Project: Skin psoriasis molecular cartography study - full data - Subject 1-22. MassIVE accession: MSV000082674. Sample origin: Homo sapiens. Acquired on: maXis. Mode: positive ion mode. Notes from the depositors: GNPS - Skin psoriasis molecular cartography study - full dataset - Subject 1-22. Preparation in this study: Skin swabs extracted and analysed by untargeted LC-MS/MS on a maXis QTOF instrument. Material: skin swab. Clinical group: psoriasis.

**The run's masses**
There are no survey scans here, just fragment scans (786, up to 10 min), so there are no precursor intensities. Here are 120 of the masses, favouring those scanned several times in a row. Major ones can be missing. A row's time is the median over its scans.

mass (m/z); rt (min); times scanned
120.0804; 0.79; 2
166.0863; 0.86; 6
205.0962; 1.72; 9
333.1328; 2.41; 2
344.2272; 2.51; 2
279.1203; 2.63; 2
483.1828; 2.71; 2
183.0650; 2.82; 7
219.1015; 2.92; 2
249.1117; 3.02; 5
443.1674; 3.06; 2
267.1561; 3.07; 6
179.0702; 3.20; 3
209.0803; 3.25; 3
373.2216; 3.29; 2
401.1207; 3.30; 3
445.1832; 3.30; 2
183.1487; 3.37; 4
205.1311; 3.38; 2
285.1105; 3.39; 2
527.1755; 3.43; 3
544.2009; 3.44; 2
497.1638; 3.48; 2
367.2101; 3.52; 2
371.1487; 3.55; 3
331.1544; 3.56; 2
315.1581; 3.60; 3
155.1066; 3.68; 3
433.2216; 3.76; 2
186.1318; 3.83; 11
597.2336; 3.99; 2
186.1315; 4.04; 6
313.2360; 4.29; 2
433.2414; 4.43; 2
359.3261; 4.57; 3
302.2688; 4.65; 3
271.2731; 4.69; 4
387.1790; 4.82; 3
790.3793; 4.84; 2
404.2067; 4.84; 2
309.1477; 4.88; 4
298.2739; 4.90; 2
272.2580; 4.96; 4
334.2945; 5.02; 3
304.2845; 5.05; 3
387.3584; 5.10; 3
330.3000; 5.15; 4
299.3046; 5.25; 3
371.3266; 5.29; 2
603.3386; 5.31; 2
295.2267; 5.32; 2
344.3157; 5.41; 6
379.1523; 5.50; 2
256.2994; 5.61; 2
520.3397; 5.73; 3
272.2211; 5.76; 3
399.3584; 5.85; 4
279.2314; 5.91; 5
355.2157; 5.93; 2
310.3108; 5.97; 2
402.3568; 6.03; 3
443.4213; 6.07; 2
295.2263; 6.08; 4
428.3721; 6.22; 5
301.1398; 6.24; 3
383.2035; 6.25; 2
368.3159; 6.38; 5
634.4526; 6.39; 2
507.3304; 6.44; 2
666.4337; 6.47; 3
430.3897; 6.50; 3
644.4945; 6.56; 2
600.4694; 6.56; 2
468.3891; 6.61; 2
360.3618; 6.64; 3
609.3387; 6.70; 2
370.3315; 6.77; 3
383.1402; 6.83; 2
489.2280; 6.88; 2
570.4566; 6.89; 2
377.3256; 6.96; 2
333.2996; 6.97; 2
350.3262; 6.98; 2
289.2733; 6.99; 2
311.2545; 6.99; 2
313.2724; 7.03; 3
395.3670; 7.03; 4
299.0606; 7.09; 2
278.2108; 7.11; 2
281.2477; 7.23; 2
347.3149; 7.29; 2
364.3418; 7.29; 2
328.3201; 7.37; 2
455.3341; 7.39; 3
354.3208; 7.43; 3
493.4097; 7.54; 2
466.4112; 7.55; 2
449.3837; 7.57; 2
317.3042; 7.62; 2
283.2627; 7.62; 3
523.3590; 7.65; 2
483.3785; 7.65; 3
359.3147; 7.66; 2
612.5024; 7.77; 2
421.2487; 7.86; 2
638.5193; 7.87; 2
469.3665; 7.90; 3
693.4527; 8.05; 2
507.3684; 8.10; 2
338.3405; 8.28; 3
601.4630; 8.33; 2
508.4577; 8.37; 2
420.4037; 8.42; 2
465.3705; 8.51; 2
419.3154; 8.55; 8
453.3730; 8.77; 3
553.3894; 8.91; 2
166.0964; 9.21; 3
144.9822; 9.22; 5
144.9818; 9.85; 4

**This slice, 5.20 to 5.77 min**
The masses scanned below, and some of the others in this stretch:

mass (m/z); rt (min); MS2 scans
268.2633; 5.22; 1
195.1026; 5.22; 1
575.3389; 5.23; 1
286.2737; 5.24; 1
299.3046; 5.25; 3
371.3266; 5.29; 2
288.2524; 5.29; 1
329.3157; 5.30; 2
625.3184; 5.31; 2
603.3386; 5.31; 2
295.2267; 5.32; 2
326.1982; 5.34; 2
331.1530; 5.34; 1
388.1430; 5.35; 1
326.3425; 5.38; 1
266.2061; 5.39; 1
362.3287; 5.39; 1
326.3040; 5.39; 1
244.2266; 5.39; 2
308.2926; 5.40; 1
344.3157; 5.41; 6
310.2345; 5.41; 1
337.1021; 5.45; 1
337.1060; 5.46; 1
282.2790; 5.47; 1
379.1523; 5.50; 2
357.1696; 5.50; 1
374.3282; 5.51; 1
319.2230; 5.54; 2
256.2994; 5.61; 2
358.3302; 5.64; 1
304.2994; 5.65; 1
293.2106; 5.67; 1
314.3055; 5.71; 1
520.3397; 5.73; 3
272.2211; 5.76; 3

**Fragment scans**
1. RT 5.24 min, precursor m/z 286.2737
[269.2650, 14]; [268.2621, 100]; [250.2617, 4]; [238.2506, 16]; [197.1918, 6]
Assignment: Composition C17H36NO2+; not identified further. A better scan would help confirm this. (p = 0.98).
Peak formulas, by exact mass:
- m/z 268.2621 C17H34NO+ (loss of H2O)
Candidates for C17H35NO2 [M+H]+, with the chance of each:
- 3-hydroxy-N-methylhexadecanamide, CCCCCCCCCCCCCC(O)CC(=O)NC 10%
- something else 90%

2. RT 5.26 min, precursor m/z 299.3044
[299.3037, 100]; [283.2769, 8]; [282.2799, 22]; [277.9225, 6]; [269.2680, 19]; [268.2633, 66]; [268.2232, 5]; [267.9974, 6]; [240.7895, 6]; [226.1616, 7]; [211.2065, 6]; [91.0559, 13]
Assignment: Ion C18H39N2O+, likely [M+H]+ of C18H38N2O; structure open. A better scan would help confirm this. (p = 0.93).
Peak formulas, by exact mass:
- m/z 211.2065 C14H27O+ (loss of C4H12N2)
- m/z 268.2633 C17H34NO+ (loss of CH5N)
- m/z 282.2799 C18H36NO+ (loss of NH3)
- m/z 299.3037 precursor
Candidates for C18H38N2O [M+H]+, with the chance of each:
- N-[3-(methylamino)propyl]tetradecanamide, CCCCCCCCCCCCCC(=O)NCCCNC 35%
- something else 65%

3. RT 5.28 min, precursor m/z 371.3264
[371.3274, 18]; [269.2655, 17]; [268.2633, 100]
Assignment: Composition C21H43N2O3+; not identified further. (p = 0.99).
Peak formulas, by exact mass:
- m/z 268.2633 C17H34NO+
- m/z 371.3274 precursor

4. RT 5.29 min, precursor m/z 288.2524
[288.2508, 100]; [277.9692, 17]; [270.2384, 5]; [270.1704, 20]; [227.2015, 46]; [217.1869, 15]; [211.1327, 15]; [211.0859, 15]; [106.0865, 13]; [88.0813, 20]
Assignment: Tentatively Lauryl diethanolamide, CCCCCCCCCCCC(=O)N(CCO)CCO or a related isomer (C16H33NO3, [M+H]+).

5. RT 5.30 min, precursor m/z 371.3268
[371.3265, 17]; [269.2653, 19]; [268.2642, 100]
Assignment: Tentative composition C21H43N2O3+. (p = 0.77).
Peak formulas, by exact mass:
- m/z 268.2642 C17H34NO+
- m/z 371.3265 precursor

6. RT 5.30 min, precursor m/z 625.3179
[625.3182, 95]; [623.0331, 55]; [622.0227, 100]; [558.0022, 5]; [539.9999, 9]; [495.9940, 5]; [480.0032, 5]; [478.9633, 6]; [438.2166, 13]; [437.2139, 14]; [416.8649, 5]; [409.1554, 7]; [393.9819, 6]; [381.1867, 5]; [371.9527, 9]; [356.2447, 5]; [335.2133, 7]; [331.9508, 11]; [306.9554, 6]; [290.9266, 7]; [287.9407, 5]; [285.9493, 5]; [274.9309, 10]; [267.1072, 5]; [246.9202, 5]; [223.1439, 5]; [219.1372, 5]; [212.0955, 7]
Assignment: Tentative composition C30H50NaO12+. A better scan would help confirm this. Some main peaks are unassigned, so the spectrum may be mixed.

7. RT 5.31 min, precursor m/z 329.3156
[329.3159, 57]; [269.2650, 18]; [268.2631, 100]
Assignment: Likely N,N-dimethyl-3-(tetradecanoylamino)propan-1-amine oxide, CCCCCCCCCCCCCC(=O)NCCC[N+](C)(C)[O-] or a close isomer (C19H40N2O2, [M+H]+). (p = 0.74).
Peak formulas, by exact mass:
- m/z 268.2631 C17H34NO+ (loss of C2H7NO)
- m/z 329.3159 precursor

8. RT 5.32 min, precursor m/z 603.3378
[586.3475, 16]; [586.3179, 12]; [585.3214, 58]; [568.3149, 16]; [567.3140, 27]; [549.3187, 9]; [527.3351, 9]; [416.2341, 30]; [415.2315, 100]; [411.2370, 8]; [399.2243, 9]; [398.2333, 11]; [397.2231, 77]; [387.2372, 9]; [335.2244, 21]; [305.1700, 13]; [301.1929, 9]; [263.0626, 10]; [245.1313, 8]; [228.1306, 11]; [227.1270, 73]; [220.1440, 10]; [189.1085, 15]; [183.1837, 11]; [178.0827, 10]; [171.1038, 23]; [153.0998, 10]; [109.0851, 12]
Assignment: Tentative composition C30H51O12+. A better scan would help confirm this. (p = 0.81).
Peak formulas, by exact mass:
- m/z 227.1270 C12H19O4+
- m/z 245.1313 C19H17+
- m/z 263.0626 C6H15O11+
- m/z 301.1929 C23H25+
- m/z 387.2372 C20H35O7+
- m/z 397.2231 C21H33O7+
- m/z 399.2243 C17H35O10+
- m/z 411.2370 C22H35O7+
- m/z 415.2315 C21H35O8+
- m/z 567.3140 C30H47O10+ (loss of 2 H2O)

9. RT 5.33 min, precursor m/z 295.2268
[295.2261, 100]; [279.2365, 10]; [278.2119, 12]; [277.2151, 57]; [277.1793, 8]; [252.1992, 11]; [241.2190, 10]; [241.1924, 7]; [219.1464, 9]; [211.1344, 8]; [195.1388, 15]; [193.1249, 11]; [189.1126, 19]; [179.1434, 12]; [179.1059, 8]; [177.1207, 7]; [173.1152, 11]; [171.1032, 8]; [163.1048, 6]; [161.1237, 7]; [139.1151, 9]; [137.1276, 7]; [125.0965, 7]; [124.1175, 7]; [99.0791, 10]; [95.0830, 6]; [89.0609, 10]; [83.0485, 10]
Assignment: Composition C18H31O3+; not identified further.

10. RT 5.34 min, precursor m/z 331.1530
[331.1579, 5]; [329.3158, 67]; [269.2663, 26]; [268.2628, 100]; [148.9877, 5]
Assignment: Tentative composition C14H28NaO5S+. This ion alone may not settle the call. Some main peaks are unassigned, so the spectrum may be mixed.

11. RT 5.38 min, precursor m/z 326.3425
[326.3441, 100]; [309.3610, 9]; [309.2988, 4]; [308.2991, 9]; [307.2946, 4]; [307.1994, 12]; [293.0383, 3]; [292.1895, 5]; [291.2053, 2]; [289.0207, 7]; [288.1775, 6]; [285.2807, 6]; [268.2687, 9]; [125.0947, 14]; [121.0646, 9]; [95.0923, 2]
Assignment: Tentative composition C21H44NO+. A better scan would help confirm this.

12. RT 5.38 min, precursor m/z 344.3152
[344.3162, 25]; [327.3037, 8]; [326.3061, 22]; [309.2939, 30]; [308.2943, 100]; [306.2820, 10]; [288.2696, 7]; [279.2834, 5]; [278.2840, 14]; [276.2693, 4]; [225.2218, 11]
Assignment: Ion C20H42NO3+, likely [M+H]+ of C20H41NO3; structure open. (p = 0.97).
Peak formulas, by exact mass:
- m/z 225.2218 C15H29O+
- m/z 276.2693 C19H34N+
- m/z 278.2840 C19H36N+
- m/z 308.2943 C20H38NO+ (loss of 2 H2O)
- m/z 326.3061 C20H40NO2+ (loss of H2O)
- m/z 344.3162 precursor

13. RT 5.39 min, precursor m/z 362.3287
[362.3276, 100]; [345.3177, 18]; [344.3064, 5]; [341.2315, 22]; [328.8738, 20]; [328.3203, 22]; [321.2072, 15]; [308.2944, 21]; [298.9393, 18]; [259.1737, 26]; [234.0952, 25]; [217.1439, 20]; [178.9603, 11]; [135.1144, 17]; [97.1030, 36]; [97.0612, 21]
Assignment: Tentative composition C20H44NO4+. A better scan would help confirm this. Some main peaks are unassigned, so the spectrum may be mixed.

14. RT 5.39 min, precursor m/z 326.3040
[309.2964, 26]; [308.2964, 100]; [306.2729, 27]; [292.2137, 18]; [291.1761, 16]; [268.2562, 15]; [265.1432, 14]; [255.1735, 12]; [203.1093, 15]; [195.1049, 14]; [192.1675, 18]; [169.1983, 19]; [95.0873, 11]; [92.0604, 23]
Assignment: Composition C20H40NO2+; not identified further.

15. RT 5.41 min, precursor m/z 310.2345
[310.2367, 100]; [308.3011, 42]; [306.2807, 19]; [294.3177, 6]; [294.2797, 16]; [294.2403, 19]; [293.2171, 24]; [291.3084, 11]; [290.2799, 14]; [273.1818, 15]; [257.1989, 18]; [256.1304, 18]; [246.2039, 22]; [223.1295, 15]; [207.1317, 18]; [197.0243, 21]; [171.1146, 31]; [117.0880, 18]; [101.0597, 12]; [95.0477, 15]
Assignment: Composition C16H33NNaO3+; not identified further. This ion alone may not settle the call.

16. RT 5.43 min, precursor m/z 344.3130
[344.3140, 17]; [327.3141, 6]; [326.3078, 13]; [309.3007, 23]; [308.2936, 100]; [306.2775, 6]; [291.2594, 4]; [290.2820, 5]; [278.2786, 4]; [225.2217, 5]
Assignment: Ion C20H42NO3+, likely [M+H]+ of C20H41NO3; structure open. (p = 0.96).
Peak formulas, by exact mass:
- m/z 225.2217 C15H29O+
- m/z 290.2820 C20H36N+ (loss of 3 H2O)
- m/z 308.2936 C20H38NO+ (loss of 2 H2O)
- m/z 344.3140 precursor

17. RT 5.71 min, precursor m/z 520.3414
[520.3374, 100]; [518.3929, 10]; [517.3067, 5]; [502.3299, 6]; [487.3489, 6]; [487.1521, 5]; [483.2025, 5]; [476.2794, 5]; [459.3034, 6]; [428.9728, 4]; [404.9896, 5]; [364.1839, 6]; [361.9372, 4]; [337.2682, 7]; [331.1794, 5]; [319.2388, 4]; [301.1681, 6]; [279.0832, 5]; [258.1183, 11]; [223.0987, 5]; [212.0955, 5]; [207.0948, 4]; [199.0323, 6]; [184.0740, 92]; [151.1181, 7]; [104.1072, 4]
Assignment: lysophosphatidylcholine; LPC 18:2; C26H50NO7P; [M+H]+. The chain is known only by its carbons and double bonds.
Peak formulas, by exact mass:
- m/z 104.1072 C5H14NO+
- m/z 184.0740 C5H15NO4P+
- m/z 319.2388 C17H36O3P+
- m/z 476.2794 C23H43NO7P+ (loss of C3H8)
- m/z 502.3299 C26H49NO6P+ (loss of H2O)
- m/z 520.3374 precursor

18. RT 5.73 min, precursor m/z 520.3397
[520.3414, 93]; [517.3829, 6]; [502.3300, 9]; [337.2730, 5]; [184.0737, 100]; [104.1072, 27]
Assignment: Fragments are those of a lysophosphatidylcholine. Mass fits LPC 18:2, C26H50NO7P, as [M+H]+. The chain is known only by its carbons and double bonds.
Peak formulas, by exact mass:
- m/z 104.1072 C5H14NO+
- m/z 184.0737 C5H15NO4P+
- m/z 337.2730 C21H37O3+
- m/z 502.3300 C26H49NO6P+ (loss of H2O)
- m/z 520.3414 precursor

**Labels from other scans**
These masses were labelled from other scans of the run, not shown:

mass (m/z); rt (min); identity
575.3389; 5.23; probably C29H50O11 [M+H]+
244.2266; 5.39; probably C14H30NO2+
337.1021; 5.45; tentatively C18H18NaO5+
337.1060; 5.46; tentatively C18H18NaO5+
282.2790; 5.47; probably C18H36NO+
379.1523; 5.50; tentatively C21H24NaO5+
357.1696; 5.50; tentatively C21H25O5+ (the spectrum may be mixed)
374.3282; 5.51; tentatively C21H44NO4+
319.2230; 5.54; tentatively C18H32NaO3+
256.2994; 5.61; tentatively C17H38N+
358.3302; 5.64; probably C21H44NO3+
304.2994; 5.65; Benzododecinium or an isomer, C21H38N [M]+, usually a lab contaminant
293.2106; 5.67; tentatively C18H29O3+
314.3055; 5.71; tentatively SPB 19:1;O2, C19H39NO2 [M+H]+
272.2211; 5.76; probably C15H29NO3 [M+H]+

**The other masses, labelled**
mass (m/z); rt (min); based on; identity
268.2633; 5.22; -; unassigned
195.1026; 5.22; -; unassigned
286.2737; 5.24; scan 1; probably C17H36NO2+
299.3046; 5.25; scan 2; probably C18H38N2O [M+H]+
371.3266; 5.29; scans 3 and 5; C21H43N2O3+
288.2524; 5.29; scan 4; tentatively Lauryl diethanolamide or an isomer, C16H33NO3 [M+H]+, usually a lab contaminant
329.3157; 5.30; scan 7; likely N,N-dimethyl-3-(tetradecanoylamino)propan-1-amine oxide or an isomer, C19H40N2O2 [M+H]+, usually a lab contaminant
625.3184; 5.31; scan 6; tentatively C30H50NaO12+ (the spectrum may be mixed)
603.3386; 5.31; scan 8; tentatively C30H51O12+
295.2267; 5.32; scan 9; probably C18H31O3+
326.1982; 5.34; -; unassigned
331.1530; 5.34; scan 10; tentatively C14H28NaO5S+ (the spectrum may be mixed)
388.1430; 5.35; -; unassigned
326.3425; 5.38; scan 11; tentatively C21H44NO+
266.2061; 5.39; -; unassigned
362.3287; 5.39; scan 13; tentatively C20H44NO4+ (the spectrum may be mixed)
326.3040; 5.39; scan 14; probably C20H40NO2+
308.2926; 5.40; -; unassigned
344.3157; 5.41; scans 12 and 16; probably C20H41NO3 [M+H]+
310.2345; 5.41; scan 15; probably C16H33NNaO3+
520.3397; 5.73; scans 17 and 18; LPC 18:2, C26H50NO7P [M+H]+